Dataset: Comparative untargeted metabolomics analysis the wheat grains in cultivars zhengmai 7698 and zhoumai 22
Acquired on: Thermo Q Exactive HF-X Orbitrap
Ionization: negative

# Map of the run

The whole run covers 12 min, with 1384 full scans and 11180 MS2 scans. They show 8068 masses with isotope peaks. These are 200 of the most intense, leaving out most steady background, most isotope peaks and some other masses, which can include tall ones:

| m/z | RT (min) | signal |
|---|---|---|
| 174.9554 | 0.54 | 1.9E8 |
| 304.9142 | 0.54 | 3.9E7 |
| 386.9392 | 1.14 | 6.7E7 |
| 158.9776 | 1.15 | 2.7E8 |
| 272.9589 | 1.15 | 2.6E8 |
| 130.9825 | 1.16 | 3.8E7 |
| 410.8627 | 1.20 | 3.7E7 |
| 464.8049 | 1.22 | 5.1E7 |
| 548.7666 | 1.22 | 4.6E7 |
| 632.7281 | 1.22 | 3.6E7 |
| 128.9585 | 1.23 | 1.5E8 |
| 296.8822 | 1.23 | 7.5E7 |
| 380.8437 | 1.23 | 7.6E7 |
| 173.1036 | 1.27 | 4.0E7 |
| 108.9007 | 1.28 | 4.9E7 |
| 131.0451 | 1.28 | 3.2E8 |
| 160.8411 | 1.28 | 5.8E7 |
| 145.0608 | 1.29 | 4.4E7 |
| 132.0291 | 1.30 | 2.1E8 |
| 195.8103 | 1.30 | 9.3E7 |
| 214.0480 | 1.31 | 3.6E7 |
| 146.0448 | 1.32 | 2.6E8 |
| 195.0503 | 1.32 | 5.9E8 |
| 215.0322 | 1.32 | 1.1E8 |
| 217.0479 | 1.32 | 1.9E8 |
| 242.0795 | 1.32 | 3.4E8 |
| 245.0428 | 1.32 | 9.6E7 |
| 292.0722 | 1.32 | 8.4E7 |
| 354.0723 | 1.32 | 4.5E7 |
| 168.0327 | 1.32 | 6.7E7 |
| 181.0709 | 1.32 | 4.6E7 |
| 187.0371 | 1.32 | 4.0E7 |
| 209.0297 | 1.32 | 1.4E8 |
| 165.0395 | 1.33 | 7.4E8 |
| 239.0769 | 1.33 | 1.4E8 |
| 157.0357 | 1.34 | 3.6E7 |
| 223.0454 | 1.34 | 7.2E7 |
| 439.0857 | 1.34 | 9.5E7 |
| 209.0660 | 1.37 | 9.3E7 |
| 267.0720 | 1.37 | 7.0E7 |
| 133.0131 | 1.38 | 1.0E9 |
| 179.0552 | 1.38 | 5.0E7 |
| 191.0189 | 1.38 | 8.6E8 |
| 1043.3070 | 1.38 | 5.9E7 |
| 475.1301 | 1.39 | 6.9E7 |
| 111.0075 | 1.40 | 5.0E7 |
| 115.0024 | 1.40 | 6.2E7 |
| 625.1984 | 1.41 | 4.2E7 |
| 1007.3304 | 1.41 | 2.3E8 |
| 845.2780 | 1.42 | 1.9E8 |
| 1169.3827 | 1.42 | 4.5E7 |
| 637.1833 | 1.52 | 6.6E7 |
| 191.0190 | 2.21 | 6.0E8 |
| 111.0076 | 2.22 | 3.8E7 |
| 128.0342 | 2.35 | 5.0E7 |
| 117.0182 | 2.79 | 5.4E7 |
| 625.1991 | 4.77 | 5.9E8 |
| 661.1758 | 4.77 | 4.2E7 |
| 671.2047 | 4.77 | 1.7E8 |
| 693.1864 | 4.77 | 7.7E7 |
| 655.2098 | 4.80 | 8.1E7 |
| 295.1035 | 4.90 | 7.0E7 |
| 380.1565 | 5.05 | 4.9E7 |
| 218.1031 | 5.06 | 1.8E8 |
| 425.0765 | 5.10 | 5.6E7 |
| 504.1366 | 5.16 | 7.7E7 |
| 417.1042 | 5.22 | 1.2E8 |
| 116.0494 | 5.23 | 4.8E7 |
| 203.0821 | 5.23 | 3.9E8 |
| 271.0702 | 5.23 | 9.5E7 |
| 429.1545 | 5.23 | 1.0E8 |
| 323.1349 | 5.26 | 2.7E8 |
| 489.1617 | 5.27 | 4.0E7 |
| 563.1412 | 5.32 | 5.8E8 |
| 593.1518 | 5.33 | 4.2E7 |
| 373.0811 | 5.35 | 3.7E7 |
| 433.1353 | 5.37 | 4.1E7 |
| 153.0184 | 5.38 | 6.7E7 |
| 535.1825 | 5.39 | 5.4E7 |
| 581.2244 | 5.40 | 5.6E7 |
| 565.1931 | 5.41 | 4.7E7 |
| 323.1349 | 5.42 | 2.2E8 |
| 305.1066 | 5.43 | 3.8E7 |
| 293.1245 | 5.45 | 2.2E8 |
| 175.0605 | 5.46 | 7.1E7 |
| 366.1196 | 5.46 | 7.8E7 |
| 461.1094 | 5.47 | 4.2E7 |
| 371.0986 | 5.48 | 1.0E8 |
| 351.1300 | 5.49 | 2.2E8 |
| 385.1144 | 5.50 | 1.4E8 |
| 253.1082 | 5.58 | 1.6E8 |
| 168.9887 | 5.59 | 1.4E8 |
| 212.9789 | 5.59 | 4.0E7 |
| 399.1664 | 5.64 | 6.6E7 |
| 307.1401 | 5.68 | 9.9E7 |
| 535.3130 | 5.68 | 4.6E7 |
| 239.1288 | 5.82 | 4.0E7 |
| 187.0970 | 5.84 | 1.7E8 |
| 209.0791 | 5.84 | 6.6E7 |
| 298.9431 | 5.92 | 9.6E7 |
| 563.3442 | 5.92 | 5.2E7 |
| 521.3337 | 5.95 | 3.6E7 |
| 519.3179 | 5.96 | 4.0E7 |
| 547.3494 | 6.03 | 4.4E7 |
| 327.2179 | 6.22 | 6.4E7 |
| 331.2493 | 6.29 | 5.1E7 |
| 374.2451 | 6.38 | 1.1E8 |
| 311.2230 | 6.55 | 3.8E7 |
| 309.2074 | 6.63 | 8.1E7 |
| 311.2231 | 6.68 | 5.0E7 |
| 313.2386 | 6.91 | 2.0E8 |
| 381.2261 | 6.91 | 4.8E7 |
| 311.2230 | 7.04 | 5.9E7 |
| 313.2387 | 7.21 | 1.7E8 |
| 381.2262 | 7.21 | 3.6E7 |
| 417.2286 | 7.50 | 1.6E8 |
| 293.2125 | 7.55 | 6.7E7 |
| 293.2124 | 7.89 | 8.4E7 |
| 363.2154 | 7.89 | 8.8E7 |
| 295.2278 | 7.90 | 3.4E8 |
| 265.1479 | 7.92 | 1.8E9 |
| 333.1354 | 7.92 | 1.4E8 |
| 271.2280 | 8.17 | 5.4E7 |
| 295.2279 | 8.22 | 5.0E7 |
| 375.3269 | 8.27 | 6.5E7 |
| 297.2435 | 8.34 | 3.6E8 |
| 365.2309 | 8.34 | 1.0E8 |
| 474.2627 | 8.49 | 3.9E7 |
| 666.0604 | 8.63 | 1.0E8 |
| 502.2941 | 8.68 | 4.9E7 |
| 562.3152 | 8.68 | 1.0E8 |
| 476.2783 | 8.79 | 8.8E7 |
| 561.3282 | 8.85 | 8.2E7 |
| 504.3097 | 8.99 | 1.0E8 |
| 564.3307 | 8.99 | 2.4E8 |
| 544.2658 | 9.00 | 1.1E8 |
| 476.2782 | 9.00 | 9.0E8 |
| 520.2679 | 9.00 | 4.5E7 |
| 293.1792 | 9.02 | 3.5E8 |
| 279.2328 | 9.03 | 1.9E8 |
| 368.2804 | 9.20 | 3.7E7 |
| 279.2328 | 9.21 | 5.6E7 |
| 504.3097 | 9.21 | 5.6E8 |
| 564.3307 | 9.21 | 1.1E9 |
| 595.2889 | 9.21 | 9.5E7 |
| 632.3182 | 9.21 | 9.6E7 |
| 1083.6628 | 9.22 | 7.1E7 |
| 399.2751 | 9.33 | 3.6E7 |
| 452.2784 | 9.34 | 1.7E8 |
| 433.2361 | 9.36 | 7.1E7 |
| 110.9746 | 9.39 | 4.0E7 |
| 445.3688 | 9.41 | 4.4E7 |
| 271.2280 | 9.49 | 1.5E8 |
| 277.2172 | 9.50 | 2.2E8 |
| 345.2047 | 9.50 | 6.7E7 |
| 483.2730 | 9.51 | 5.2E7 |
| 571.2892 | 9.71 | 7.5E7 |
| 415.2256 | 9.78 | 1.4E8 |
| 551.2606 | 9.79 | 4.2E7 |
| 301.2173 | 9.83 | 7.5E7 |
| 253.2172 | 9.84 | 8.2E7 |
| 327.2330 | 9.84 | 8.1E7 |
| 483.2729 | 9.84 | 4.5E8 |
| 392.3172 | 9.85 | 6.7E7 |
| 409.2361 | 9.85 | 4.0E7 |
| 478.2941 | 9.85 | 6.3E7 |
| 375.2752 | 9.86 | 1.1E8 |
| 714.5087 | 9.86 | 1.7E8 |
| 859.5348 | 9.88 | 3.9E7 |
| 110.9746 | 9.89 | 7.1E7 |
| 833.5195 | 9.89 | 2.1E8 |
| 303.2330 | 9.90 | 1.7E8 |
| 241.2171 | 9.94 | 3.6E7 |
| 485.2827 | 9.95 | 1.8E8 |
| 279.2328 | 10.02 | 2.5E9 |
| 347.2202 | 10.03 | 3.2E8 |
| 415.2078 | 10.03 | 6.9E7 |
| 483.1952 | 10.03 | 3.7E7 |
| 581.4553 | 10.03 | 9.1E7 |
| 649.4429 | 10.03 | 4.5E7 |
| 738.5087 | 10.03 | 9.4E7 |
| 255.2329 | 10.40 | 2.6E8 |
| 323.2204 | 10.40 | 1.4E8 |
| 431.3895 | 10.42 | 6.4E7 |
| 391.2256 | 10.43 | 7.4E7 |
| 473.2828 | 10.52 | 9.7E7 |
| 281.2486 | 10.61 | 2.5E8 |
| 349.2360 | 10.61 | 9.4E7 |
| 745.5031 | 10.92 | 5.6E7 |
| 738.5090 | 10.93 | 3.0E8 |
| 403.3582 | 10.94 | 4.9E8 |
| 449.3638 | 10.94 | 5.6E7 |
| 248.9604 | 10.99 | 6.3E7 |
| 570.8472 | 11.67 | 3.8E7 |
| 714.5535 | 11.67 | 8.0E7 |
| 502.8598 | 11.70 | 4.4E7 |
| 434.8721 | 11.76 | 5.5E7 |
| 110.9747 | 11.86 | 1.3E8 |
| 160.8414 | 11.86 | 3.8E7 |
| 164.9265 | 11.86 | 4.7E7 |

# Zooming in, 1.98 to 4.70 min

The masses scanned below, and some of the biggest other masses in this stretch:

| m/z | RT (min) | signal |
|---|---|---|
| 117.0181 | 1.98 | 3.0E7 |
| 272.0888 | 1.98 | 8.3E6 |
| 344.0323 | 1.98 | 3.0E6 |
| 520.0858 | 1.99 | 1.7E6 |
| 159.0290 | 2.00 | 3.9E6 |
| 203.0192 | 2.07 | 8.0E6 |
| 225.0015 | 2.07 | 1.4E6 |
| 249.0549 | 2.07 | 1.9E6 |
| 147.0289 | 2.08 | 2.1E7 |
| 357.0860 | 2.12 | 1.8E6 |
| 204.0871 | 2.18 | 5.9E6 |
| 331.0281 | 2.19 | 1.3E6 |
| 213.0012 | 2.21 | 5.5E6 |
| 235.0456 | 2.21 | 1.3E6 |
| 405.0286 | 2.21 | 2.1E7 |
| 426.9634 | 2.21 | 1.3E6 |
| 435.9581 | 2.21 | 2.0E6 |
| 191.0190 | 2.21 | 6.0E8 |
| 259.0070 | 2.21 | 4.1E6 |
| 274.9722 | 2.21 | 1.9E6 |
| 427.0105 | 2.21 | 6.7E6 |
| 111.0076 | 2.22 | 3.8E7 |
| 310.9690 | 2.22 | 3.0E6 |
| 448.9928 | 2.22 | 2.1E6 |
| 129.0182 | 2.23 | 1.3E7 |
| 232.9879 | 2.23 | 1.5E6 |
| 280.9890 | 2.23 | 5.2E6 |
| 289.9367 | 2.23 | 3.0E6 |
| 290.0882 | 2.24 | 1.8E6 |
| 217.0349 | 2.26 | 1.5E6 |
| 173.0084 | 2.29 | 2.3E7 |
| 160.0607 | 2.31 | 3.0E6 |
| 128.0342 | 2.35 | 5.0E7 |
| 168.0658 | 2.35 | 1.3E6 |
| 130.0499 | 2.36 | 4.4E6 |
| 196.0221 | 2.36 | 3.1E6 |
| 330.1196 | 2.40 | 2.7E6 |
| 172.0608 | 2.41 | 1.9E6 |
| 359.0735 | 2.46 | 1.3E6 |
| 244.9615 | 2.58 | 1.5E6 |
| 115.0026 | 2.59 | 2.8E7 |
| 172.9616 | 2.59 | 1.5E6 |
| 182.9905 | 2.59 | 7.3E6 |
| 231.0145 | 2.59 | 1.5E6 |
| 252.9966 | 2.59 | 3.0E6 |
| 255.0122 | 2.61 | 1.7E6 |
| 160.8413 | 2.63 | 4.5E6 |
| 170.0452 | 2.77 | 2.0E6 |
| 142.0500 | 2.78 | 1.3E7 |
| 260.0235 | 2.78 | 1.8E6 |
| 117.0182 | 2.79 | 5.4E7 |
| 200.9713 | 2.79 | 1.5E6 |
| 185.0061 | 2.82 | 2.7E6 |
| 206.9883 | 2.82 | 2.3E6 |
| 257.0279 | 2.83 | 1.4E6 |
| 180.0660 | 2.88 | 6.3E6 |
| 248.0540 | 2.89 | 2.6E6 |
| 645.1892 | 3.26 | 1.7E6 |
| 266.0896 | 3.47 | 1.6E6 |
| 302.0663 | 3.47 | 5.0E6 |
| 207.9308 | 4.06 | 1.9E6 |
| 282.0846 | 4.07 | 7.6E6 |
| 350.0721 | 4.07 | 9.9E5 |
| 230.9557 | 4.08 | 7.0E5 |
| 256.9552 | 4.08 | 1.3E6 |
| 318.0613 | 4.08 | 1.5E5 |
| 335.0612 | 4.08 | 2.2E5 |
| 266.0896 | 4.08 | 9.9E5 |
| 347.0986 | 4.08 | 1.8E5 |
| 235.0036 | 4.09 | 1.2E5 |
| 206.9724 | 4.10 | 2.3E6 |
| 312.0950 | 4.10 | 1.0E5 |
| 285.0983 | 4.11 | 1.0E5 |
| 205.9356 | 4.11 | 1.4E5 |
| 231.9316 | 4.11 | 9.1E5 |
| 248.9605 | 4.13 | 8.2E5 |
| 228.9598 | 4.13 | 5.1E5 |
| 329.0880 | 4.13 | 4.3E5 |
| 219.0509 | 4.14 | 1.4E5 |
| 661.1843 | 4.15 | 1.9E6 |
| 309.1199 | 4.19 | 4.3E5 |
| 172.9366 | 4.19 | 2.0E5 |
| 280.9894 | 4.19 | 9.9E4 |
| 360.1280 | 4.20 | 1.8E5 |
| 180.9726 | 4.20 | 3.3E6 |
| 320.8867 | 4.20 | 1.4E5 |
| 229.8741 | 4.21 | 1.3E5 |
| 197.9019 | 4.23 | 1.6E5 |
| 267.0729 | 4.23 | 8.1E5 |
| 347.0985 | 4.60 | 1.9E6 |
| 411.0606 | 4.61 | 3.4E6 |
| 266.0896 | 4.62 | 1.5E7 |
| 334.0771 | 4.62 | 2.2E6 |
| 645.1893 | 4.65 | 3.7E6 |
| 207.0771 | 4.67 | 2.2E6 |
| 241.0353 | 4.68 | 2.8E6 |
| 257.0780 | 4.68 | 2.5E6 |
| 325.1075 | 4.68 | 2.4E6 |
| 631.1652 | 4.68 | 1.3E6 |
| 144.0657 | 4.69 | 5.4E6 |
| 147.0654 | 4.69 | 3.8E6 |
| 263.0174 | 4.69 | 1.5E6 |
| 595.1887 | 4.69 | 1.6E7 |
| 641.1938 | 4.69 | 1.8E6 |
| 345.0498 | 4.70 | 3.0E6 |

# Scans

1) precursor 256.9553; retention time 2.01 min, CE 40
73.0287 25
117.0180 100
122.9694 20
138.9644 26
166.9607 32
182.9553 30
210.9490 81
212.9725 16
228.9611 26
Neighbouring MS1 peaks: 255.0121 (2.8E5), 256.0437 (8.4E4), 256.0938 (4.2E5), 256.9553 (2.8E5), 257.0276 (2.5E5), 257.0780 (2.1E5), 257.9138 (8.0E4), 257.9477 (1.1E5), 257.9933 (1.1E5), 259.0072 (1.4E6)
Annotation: Reads as inorganic or metal-containing ion. The spectrum may be mixed.

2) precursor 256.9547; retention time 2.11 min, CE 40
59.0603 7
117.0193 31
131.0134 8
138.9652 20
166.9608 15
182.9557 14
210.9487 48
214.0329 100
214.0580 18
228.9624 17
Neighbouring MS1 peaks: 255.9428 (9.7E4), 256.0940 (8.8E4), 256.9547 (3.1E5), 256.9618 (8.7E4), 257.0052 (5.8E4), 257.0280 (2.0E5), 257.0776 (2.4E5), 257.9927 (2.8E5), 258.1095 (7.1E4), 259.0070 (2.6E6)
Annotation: Reads as inorganic or metal-containing ion. A better scan would help confirm this. The spectrum may be mixed.

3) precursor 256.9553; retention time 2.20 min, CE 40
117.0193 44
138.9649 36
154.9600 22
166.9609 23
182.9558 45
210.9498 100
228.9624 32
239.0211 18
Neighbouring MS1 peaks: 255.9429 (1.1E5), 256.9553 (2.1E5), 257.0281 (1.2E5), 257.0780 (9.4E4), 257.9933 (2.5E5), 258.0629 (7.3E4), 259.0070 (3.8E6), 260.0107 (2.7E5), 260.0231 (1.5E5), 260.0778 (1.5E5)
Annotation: Reads as inorganic or metal-containing ion. The spectrum may be mixed.

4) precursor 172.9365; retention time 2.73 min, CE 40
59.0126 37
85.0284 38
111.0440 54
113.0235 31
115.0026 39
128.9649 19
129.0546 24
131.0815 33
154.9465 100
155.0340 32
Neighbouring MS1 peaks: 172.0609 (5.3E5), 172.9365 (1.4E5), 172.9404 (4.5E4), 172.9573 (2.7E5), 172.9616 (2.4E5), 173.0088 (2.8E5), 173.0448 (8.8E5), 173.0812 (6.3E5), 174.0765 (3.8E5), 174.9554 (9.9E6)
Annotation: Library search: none. No confident formula. The spectrum may be mixed.

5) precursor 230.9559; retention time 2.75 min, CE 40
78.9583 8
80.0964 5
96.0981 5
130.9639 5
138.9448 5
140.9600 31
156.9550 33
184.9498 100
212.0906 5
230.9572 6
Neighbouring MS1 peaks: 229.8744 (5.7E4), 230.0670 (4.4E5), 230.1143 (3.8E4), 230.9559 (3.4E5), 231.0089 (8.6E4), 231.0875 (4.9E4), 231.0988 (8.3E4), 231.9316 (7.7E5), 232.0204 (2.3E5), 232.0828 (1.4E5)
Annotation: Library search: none. No confident formula. Neutral losses: CH2O2 to 184.9498, C2H2O3 to 156.9550.

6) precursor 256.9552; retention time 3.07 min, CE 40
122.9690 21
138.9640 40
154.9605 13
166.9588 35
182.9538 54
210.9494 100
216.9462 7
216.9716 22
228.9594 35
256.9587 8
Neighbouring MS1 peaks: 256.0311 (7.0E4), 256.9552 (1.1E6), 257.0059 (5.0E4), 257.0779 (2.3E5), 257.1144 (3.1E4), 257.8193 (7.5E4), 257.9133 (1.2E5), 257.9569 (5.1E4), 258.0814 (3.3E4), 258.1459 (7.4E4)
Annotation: Reads as inorganic or metal-containing ion.

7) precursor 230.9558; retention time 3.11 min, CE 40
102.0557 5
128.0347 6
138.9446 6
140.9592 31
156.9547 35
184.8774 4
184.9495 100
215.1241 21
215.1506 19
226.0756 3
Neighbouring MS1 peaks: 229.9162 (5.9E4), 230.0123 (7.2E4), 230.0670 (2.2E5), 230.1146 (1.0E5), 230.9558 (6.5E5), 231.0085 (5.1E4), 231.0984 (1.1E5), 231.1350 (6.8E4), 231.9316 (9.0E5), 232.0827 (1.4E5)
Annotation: Reads as inorganic or metal-containing ion.

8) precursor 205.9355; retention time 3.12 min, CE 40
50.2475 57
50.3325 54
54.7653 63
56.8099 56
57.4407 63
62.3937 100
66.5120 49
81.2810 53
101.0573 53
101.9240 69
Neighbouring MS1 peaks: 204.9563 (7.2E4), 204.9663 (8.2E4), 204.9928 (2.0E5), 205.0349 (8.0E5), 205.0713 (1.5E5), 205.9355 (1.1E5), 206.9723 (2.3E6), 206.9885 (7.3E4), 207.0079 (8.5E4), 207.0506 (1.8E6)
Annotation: Reads as inorganic or metal-containing ion. A better scan would help confirm this. The spectrum may be mixed.

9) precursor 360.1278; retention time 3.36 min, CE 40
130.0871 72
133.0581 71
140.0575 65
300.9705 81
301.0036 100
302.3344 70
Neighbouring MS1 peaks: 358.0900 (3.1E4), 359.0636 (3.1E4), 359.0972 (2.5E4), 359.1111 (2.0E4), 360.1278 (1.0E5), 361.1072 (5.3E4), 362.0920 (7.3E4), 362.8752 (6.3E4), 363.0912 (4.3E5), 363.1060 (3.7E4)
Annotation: Best ion formula, uncertain: C13H23NNaO9-. Another ion of the same compound would help confirm this. Much of the strong signal is not assigned to this ion.

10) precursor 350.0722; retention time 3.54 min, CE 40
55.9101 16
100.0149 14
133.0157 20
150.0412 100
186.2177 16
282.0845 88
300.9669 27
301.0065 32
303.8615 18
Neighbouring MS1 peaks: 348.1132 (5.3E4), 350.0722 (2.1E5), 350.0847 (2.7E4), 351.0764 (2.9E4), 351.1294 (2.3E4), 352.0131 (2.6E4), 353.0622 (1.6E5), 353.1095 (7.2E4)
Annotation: Best ion formula, uncertain: C11H13N5NaO7-. Another ion of the same compound would help confirm this.

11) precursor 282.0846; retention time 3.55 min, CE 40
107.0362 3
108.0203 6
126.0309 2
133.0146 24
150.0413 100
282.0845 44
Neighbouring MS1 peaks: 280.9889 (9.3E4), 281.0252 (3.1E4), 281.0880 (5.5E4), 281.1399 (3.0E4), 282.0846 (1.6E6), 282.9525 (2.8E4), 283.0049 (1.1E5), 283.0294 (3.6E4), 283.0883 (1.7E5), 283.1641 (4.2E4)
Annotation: [M-H]- of Guanosine (C10H13N5O5); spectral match. N=c1nc(O)c2ncn(C3OC(CO)C(O)C3O)c2[nH]1 Regioisomers cannot be ruled out by MS2.
Annotated peaks: m/z 107.0362 C4H3N4-; m/z 108.0203 C4H2N3O-; m/z 126.0309 C4H4N3O2-; m/z 150.0413 C5H4N5O- (*n1cnc2c(O)nc(=N)[nH]c21); m/z 282.0845 precursor

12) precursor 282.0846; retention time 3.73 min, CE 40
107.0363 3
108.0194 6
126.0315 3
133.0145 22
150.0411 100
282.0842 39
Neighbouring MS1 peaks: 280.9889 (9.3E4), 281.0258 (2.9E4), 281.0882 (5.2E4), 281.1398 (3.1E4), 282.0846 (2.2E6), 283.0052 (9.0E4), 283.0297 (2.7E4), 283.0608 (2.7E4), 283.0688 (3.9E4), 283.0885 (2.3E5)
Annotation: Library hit: Guanosine; C10H13N5O5; [M-H]-; N=c1nc(O)c2ncn(C3OC(CO)C(O)C3O)c2[nH]1.
Annotated peaks: m/z 107.0363 C4H3N4-; m/z 108.0194 C4H2N3O-; m/z 150.0411 C5H4N5O- (*n1cnc2c(O)nc(=N)[nH]c21); m/z 282.0842 precursor

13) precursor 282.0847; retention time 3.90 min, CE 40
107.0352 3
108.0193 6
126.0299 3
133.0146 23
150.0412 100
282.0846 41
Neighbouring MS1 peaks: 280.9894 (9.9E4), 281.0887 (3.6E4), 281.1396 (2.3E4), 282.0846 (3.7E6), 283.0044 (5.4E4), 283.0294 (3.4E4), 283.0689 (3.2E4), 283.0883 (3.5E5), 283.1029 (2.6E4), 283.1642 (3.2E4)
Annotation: Neutral formula C10H13N5O5 ([M-H]-); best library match Guanosine, SMILES N=c1nc(O)c2ncn(C3OC(CO)C(O)C3O)c2[nH]1. A positional isomer or stereoisomer could give the same spectrum.
Annotated peaks: m/z 108.0193 C4H2N3O-; m/z 126.0299 C4H4N3O2-; m/z 150.0412 C5H4N5O- (*n1cnc2c(O)nc(=N)[nH]c21); m/z 282.0846 precursor

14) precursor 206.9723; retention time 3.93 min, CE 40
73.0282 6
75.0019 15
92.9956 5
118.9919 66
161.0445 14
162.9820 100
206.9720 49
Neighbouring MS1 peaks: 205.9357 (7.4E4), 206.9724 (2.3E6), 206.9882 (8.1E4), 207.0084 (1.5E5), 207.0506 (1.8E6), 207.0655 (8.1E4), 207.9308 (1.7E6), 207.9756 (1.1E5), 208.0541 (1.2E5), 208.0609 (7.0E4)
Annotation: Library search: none. No confident formula. Neutral losses: CO2 to 162.9820.

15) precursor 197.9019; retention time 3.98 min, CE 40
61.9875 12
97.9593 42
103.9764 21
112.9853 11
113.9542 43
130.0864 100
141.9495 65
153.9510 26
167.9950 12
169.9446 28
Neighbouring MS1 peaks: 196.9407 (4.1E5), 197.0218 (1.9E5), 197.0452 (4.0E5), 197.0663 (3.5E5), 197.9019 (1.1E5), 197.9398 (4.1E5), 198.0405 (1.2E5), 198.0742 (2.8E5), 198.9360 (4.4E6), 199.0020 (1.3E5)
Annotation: Reads as inorganic or metal-containing ion. The spectrum may be mixed.

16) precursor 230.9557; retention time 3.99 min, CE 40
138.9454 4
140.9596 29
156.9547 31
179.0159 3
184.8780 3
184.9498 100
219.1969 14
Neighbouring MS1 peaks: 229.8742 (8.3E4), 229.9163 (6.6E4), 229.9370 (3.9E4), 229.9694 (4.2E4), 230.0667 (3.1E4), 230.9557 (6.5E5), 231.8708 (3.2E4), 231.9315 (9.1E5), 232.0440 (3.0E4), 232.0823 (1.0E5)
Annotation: Reads as inorganic or metal-containing ion.

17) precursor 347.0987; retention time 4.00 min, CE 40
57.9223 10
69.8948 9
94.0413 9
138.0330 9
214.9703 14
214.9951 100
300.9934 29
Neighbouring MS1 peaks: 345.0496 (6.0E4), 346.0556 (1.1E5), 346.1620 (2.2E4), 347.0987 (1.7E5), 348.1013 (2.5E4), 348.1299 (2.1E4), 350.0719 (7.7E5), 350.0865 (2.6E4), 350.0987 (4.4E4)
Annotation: Best ion formula, uncertain: C14H19O10-. Another ion of the same compound would help confirm this. Much of the strong signal is not assigned to this ion.

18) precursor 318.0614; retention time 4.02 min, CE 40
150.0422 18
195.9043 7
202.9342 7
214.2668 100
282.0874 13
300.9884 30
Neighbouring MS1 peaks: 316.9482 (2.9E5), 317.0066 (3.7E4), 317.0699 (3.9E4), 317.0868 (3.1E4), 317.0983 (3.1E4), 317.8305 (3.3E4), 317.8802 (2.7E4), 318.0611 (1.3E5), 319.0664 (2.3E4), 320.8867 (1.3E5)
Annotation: This mass peaks at the same time as that of scan 11, and together they fit one molecule, C10H13N5O5, as [M-H]- there and [M+Cl]- here. The ion is then C10H13ClN5O5-.

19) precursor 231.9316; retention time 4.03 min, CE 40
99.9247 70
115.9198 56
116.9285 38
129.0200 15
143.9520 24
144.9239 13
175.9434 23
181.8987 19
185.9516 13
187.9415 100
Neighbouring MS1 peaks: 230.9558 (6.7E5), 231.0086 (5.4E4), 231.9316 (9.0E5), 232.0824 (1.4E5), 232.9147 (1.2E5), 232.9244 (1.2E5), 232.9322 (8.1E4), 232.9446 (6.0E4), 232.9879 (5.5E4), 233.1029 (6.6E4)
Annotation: Reads as inorganic or metal-containing ion.

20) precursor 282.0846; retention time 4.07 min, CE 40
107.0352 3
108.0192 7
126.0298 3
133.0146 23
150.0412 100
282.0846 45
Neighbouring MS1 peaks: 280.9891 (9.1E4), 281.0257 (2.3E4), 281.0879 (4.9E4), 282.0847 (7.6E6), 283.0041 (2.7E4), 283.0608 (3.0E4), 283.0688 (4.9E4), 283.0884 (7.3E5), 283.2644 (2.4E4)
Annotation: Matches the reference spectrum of Guanosine. Formula C10H13N5O5, ion [M-H]-, structure C(O)C1OC(n2cnc3c(O)nc(=N)[nH]c32)C(O)C1O.
Annotated peaks: m/z 108.0192 C4H2N3O-; m/z 126.0298 C4H4N3O2-; m/z 150.0412 C5H4N5O- (*n1cnc2c(O)nc(=N)[nH]c21); m/z 282.0846 precursor

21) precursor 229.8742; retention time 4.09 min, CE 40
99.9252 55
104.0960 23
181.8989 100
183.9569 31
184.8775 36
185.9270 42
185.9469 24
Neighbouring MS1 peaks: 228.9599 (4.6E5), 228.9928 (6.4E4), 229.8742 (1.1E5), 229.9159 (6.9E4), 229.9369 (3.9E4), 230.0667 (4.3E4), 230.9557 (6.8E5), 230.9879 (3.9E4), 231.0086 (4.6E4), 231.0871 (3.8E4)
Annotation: Reads as inorganic or metal-containing ion. The spectrum may be mixed.

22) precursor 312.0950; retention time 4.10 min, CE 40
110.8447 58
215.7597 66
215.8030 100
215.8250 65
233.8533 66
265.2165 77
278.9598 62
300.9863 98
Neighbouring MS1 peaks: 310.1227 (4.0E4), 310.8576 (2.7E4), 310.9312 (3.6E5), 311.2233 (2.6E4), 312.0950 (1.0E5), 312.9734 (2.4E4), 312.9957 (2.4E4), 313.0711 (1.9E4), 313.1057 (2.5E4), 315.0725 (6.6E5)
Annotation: Best ion formula, uncertain: C11H14N5O6-. Another ion of the same compound would help confirm this. Much of the strong signal is not assigned to this ion.

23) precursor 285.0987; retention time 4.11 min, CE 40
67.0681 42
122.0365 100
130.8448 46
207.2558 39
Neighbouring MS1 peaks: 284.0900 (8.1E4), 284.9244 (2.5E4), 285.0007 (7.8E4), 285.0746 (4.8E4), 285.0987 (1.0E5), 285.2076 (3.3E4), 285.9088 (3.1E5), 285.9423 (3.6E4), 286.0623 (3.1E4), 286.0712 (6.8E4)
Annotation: Best ion formula, uncertain: C13H17O7-. A better scan would help confirm this. Much of the strong signal is not assigned to this ion. The spectrum may be mixed.

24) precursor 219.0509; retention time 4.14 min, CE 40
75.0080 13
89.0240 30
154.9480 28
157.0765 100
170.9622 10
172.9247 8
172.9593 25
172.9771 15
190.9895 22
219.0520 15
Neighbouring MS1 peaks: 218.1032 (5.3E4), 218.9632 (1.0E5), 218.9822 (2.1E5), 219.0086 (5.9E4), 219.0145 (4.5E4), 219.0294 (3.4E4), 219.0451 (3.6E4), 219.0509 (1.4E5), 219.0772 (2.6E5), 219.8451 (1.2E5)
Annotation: Best ion formula, uncertain: C8H11O7-. Another ion of the same compound would help confirm this. Much of the strong signal is not assigned to this ion. The spectrum may be mixed.

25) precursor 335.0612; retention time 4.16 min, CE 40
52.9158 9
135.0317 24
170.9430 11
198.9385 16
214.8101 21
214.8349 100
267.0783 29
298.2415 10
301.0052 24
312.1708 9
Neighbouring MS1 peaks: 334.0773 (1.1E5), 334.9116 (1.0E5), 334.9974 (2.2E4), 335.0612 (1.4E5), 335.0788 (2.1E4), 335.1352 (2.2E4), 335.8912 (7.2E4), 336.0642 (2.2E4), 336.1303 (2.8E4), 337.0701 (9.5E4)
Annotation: Reads as inorganic or metal-containing ion. The spectrum may be mixed.

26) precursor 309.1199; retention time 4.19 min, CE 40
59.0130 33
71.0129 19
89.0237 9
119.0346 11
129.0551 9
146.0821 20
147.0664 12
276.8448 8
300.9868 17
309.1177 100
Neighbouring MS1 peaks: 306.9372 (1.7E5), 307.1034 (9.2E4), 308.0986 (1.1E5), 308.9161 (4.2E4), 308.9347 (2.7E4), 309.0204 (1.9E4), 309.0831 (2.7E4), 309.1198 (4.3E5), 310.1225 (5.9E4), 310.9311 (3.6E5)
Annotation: Best ion formula, uncertain: C12H21O9-. A better scan would help confirm this.
Ranked candidates: CC1OCC(OC2OC(CO)C(O)C(O)C2O)C(O)C1O as [M-H]- 11%; CC(=CCOC1OC(CO)C(O)C(O)C1O)CO as [M+HCOO]- 8%; OCC1OC(OCC2OC(O)CC(O)C2O)CC(O)C1O as [M-H]- 7%; CC1OC(OC2C(O)OC(CO)C(O)C2O)CC(O)C1O as [M-H]- 6%; other 68%
Annotated peaks: m/z 59.0130 C2H3O2-; m/z 71.0129 C3H3O2-; m/z 89.0237 C3H5O3-; m/z 119.0346 C4H7O4-; m/z 129.0551 C6H9O3-; m/z 309.1177 precursor

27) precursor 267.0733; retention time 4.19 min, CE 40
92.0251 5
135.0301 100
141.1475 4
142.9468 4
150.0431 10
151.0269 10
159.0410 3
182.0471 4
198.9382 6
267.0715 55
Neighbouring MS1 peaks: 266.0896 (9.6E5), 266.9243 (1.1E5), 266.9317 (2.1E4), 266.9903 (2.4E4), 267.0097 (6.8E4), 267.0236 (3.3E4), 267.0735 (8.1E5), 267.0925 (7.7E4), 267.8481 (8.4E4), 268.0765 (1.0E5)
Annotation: Best ion formula, uncertain: C10H11N4O5-.
Annotated peaks: m/z 92.0251 C4H2N3-; m/z 135.0301 C5H3N4O-; m/z 267.0715 precursor

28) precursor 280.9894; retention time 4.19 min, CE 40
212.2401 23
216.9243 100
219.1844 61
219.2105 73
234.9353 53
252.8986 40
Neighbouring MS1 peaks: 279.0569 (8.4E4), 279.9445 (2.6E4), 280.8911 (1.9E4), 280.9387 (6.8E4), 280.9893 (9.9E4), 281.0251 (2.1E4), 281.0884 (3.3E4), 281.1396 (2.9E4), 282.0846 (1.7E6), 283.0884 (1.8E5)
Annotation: Reads as inorganic or metal-containing ion. A better scan would help confirm this. The spectrum may be mixed.

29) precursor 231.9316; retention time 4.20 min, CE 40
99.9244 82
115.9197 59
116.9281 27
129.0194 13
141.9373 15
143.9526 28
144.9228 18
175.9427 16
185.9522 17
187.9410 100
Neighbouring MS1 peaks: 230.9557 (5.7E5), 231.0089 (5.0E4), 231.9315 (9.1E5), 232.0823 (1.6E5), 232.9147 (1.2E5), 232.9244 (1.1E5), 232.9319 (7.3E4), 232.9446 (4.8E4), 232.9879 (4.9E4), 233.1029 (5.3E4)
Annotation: Reads as inorganic or metal-containing ion.

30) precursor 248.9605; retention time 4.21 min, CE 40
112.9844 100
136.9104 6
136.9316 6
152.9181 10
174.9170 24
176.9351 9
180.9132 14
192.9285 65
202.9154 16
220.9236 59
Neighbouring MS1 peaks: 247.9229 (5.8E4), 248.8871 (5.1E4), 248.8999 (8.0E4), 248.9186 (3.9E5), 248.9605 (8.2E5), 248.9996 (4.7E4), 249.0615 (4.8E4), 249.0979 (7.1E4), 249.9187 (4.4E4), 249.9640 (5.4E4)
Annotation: Reads as inorganic or metal-containing ion. The spectrum may be mixed.

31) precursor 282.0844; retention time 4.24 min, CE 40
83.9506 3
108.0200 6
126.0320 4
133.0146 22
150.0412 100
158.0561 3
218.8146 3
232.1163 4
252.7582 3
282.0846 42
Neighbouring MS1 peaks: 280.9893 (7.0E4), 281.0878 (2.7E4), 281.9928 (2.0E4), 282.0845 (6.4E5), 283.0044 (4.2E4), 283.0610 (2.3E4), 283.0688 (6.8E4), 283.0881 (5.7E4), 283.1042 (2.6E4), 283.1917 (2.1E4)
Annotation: Likely Guanosine, Nc1nc2c(ncn2C2OC(CO)C(O)C2O)c(=O)[nH]1 (C10H13N5O5, [M-H]-).
Ranked candidates for C10H13N5O5 [M-H]-: Guanosine, Nc1nc2c(ncn2C2OC(CO)C(O)C2O)c(=O)[nH]1 81%; other 19%
Annotated peaks: m/z 108.0200 C4H2N3O-; m/z 150.0412 C5H4N5O- (*n1cnc2c(=O)[nH]c(N)nc21); m/z 282.0846 precursor

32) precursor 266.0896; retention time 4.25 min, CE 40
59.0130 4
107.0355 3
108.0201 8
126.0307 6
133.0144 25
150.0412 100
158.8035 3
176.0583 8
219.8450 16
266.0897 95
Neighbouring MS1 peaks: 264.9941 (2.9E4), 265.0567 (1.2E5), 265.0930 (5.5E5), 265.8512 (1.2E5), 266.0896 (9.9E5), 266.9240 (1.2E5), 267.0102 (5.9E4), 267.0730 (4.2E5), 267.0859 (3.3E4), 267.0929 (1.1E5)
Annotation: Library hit: 2'-Deoxyguanosine; C10H13N5O4; [M-H]-; OC1CC(n2cnc3c(O)nc(=N)[nH]c32)OC1CO.
Annotated peaks: m/z 107.0355 C4H3N4-; m/z 108.0201 C4H2N3O-; m/z 126.0307 C4H4N3O2-; m/z 150.0412 C5H4N5O- (*n1cnc2c(O)nc(=N)[nH]c21); m/z 266.0897 precursor

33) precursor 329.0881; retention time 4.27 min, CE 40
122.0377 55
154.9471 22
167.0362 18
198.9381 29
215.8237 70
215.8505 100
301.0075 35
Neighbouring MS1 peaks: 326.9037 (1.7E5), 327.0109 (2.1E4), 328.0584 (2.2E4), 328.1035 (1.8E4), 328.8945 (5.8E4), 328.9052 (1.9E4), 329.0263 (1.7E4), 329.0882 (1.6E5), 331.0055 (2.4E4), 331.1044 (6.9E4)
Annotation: Best ion formula, uncertain: C14H17O9-. A better scan would help confirm this. Much of the strong signal is not assigned to this ion.

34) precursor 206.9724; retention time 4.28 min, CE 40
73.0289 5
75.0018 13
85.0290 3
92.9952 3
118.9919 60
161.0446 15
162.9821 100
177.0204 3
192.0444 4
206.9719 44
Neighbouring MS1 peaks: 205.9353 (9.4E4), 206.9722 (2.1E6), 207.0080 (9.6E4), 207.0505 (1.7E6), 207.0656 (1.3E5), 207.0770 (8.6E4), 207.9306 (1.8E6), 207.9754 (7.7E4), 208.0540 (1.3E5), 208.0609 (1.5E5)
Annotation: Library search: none. No confident formula. Neutral losses: CO2 to 162.9821. The spectrum may be mixed.

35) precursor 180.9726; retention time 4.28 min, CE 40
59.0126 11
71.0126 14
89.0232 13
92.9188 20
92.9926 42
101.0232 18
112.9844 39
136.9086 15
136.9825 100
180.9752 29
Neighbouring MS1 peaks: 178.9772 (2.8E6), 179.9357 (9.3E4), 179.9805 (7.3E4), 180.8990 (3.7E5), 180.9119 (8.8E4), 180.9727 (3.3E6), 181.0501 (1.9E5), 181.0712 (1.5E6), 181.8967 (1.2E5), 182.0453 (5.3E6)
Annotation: Reads as inorganic or metal-containing ion.

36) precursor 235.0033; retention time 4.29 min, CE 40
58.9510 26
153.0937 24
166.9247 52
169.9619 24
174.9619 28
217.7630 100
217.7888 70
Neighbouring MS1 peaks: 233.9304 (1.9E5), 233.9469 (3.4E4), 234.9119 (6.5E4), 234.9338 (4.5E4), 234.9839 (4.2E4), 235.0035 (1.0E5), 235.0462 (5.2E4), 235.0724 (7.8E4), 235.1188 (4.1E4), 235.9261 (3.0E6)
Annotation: Reads as inorganic or metal-containing ion. The spectrum may be mixed.

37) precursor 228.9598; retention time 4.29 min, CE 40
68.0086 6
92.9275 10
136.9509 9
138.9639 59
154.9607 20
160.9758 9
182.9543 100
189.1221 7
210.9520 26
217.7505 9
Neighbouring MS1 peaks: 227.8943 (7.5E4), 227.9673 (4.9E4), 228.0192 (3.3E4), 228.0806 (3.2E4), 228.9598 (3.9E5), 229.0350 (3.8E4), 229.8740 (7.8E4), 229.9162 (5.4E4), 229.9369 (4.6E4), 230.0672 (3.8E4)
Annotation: Reads as inorganic or metal-containing ion.

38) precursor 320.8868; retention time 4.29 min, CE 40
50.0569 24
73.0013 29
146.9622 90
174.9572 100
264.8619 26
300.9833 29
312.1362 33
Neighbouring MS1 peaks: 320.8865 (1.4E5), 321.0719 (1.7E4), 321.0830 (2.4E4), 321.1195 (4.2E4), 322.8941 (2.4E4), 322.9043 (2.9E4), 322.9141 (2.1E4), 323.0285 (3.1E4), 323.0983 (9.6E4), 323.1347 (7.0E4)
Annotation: Reads as inorganic or metal-containing ion.

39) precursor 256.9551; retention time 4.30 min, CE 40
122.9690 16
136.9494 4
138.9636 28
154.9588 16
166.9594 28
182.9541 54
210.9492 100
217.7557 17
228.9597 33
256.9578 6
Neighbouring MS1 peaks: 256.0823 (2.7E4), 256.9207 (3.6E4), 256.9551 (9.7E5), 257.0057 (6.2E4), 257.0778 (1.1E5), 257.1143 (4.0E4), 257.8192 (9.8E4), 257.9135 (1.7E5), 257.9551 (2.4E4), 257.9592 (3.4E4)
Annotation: Reads as inorganic or metal-containing ion.

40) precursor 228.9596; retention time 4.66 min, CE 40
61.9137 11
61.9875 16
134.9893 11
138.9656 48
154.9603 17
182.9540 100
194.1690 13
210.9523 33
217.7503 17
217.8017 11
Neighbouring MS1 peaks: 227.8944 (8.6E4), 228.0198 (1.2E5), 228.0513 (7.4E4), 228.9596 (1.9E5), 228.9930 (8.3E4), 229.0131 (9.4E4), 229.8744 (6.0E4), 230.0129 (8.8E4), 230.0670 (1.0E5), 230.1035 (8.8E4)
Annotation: Reads as inorganic or metal-containing ion. The spectrum may be mixed.

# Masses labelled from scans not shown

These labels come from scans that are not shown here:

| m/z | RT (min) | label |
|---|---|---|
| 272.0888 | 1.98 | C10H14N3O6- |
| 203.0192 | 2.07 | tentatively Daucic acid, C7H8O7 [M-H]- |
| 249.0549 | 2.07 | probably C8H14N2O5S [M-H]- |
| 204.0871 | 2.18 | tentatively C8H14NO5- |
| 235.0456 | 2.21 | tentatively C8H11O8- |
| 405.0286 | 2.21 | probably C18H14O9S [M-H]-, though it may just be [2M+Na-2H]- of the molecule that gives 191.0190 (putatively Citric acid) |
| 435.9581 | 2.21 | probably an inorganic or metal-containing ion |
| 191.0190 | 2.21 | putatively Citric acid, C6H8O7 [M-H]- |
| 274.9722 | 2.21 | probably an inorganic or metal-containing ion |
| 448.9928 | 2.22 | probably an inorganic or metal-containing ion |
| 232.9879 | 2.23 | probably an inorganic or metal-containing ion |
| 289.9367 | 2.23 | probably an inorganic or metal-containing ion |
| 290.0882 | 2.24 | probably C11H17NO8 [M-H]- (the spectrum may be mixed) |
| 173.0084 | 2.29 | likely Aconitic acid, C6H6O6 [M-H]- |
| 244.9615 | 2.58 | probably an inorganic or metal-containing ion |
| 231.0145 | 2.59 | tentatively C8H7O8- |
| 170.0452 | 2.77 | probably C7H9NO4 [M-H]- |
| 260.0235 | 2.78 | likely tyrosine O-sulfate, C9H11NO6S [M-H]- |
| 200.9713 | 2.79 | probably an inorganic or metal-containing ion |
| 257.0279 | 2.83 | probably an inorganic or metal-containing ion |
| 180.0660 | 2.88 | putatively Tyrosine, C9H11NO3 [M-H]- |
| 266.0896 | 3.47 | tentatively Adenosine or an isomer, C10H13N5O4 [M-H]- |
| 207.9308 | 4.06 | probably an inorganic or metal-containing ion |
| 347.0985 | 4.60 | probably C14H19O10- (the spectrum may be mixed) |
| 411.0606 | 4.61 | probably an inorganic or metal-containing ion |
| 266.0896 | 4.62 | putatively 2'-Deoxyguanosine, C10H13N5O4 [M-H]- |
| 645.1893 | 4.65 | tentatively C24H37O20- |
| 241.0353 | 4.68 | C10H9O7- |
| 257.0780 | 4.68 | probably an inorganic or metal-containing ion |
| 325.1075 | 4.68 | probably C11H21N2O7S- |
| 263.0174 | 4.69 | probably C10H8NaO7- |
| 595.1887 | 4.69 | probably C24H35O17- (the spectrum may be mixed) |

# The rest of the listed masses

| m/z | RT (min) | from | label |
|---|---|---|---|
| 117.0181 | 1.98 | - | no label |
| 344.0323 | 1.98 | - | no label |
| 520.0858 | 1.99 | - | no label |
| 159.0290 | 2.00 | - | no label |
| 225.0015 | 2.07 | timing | probably [M+Na-2H]- of the molecule that gives 203.0192 (tentatively Daucic acid) |
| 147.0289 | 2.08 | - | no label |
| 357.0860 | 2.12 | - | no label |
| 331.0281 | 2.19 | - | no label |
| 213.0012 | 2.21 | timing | probably [M+Na-2H]- of the molecule that gives 191.0190 (putatively Citric acid) |
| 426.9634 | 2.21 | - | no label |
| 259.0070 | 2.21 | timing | probably [M-H+HCOONa]- of the molecule that gives 191.0190 (putatively Citric acid) |
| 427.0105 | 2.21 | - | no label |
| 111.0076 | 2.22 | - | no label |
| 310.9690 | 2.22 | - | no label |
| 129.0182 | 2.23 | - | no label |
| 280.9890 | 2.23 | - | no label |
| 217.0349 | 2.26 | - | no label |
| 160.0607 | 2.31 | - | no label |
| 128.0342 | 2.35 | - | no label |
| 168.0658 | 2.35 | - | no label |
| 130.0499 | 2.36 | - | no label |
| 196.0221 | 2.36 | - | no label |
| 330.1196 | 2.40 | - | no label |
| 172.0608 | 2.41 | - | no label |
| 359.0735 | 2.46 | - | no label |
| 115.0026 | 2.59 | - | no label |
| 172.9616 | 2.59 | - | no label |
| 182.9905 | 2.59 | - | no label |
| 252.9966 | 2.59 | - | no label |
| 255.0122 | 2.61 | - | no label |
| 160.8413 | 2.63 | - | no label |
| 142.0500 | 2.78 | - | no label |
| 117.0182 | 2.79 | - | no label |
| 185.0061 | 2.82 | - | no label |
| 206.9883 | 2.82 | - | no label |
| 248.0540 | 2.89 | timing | probably [M-H+HCOONa]- of the molecule that gives 180.0660 (putatively Tyrosine) |
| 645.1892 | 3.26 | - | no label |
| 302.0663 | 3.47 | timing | probably [M+Cl]- of the molecule that gives 266.0896 (tentatively Adenosine or an isomer) |
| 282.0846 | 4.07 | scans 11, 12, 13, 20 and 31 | putatively Guanosine, C10H13N5O5 [M-H]- |
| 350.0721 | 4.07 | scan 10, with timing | probably [M-H+HCOONa]- of the molecule that gives 282.0846 (putatively Guanosine) |
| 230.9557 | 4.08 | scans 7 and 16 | probably an inorganic or metal-containing ion |
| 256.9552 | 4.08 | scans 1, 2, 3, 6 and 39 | probably an inorganic or metal-containing ion |
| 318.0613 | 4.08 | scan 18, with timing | probably [M+Cl]- of the molecule that gives 282.0846 (putatively Guanosine) |
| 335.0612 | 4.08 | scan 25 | probably an inorganic or metal-containing ion |
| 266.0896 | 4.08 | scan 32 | putatively 2'-Deoxyguanosine, C10H13N5O4 [M-H]- |
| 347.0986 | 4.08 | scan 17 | tentatively C14H19O10- (the spectrum may be mixed) |
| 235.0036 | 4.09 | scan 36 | probably an inorganic or metal-containing ion |
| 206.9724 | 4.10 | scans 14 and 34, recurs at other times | no label (perhaps background, or a peak's tail) |
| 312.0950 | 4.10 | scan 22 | tentatively C11H14N5O6- (the spectrum may be mixed) |
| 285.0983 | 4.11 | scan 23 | tentatively C13H17O7- (the spectrum may be mixed) |
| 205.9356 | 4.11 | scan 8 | probably an inorganic or metal-containing ion |
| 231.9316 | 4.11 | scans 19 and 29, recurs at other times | probably an inorganic or metal-containing ion (perhaps background, or a peak's tail) |
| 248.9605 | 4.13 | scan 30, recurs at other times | probably an inorganic or metal-containing ion (perhaps background, or a peak's tail) |
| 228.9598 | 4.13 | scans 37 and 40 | probably an inorganic or metal-containing ion |
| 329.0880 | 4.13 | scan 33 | tentatively C14H17O9- (the spectrum may be mixed) |
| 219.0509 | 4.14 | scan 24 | tentatively C8H11O7- (the spectrum may be mixed) |
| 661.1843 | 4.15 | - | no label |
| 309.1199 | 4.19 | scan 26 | tentatively C12H21O9- |
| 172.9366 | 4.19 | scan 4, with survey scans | probably an isotope peak of 170.9405 |
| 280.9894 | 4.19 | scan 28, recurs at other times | probably an inorganic or metal-containing ion (perhaps background, or a peak's tail) |
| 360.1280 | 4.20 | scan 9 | tentatively C13H23NNaO9- (the spectrum may be mixed) |
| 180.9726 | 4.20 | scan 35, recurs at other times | probably an inorganic or metal-containing ion (perhaps background, or a peak's tail) |
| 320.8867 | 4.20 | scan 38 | probably an inorganic or metal-containing ion |
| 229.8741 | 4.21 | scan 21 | probably an inorganic or metal-containing ion |
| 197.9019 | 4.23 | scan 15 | probably an inorganic or metal-containing ion |
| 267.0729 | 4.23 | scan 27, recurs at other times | tentatively C10H11N4O5- (perhaps background, or a peak's tail) |
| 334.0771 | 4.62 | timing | probably [M-H+HCOONa]- of the molecule that gives 266.0896 (putatively 2'-Deoxyguanosine) |
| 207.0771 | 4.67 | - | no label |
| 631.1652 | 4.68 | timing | probably [M+Cl]- of the molecule that gives 595.1887 (C24H36O17) |
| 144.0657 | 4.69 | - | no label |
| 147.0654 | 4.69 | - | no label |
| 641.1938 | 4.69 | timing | probably [M+HCOO]- of the molecule that gives 595.1887 (C24H36O17) |
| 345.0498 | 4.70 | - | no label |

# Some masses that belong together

- At 2.07 min, 2 masses probably come from one molecule, tentatively Daucic acid (C7H8O7): 203.0192 [M-H]- and 225.0015 [M+Na-2H]-.
- At 2.21 min, 3 masses probably come from one molecule, putatively Citric acid (C6H8O7): 191.0190 [M-H]-, 213.0012 [M+Na-2H]- and 259.0070 [M-H+HCOONa]-.
- At 2.88 min, 2 masses probably come from one molecule, putatively Tyrosine (C9H11NO3): 180.0660 [M-H]- and 248.0540 [M-H+HCOONa]-.
- At 3.47 min, 2 masses probably come from one molecule, tentatively Adenosine or an isomer (C10H13N5O4): 266.0896 [M-H]- and 302.0663 [M+Cl]-.
- At 4.07 min, 3 masses probably come from one molecule, putatively Guanosine (C10H13N5O5): 282.0846 [M-H]-, 318.0613 [M+Cl]- and 350.0721 [M-H+HCOONa]-.
- At 4.62 min, 2 masses probably come from one molecule, putatively 2'-Deoxyguanosine (C10H13N5O4): 266.0896 [M-H]- and 334.0771 [M-H+HCOONa]-.
- At 4.69 min, 3 masses probably come from one molecule, C24H36O17: 595.1887 [M-H]-, 641.1938 [M+HCOO]- and 631.1652 [M+Cl]-.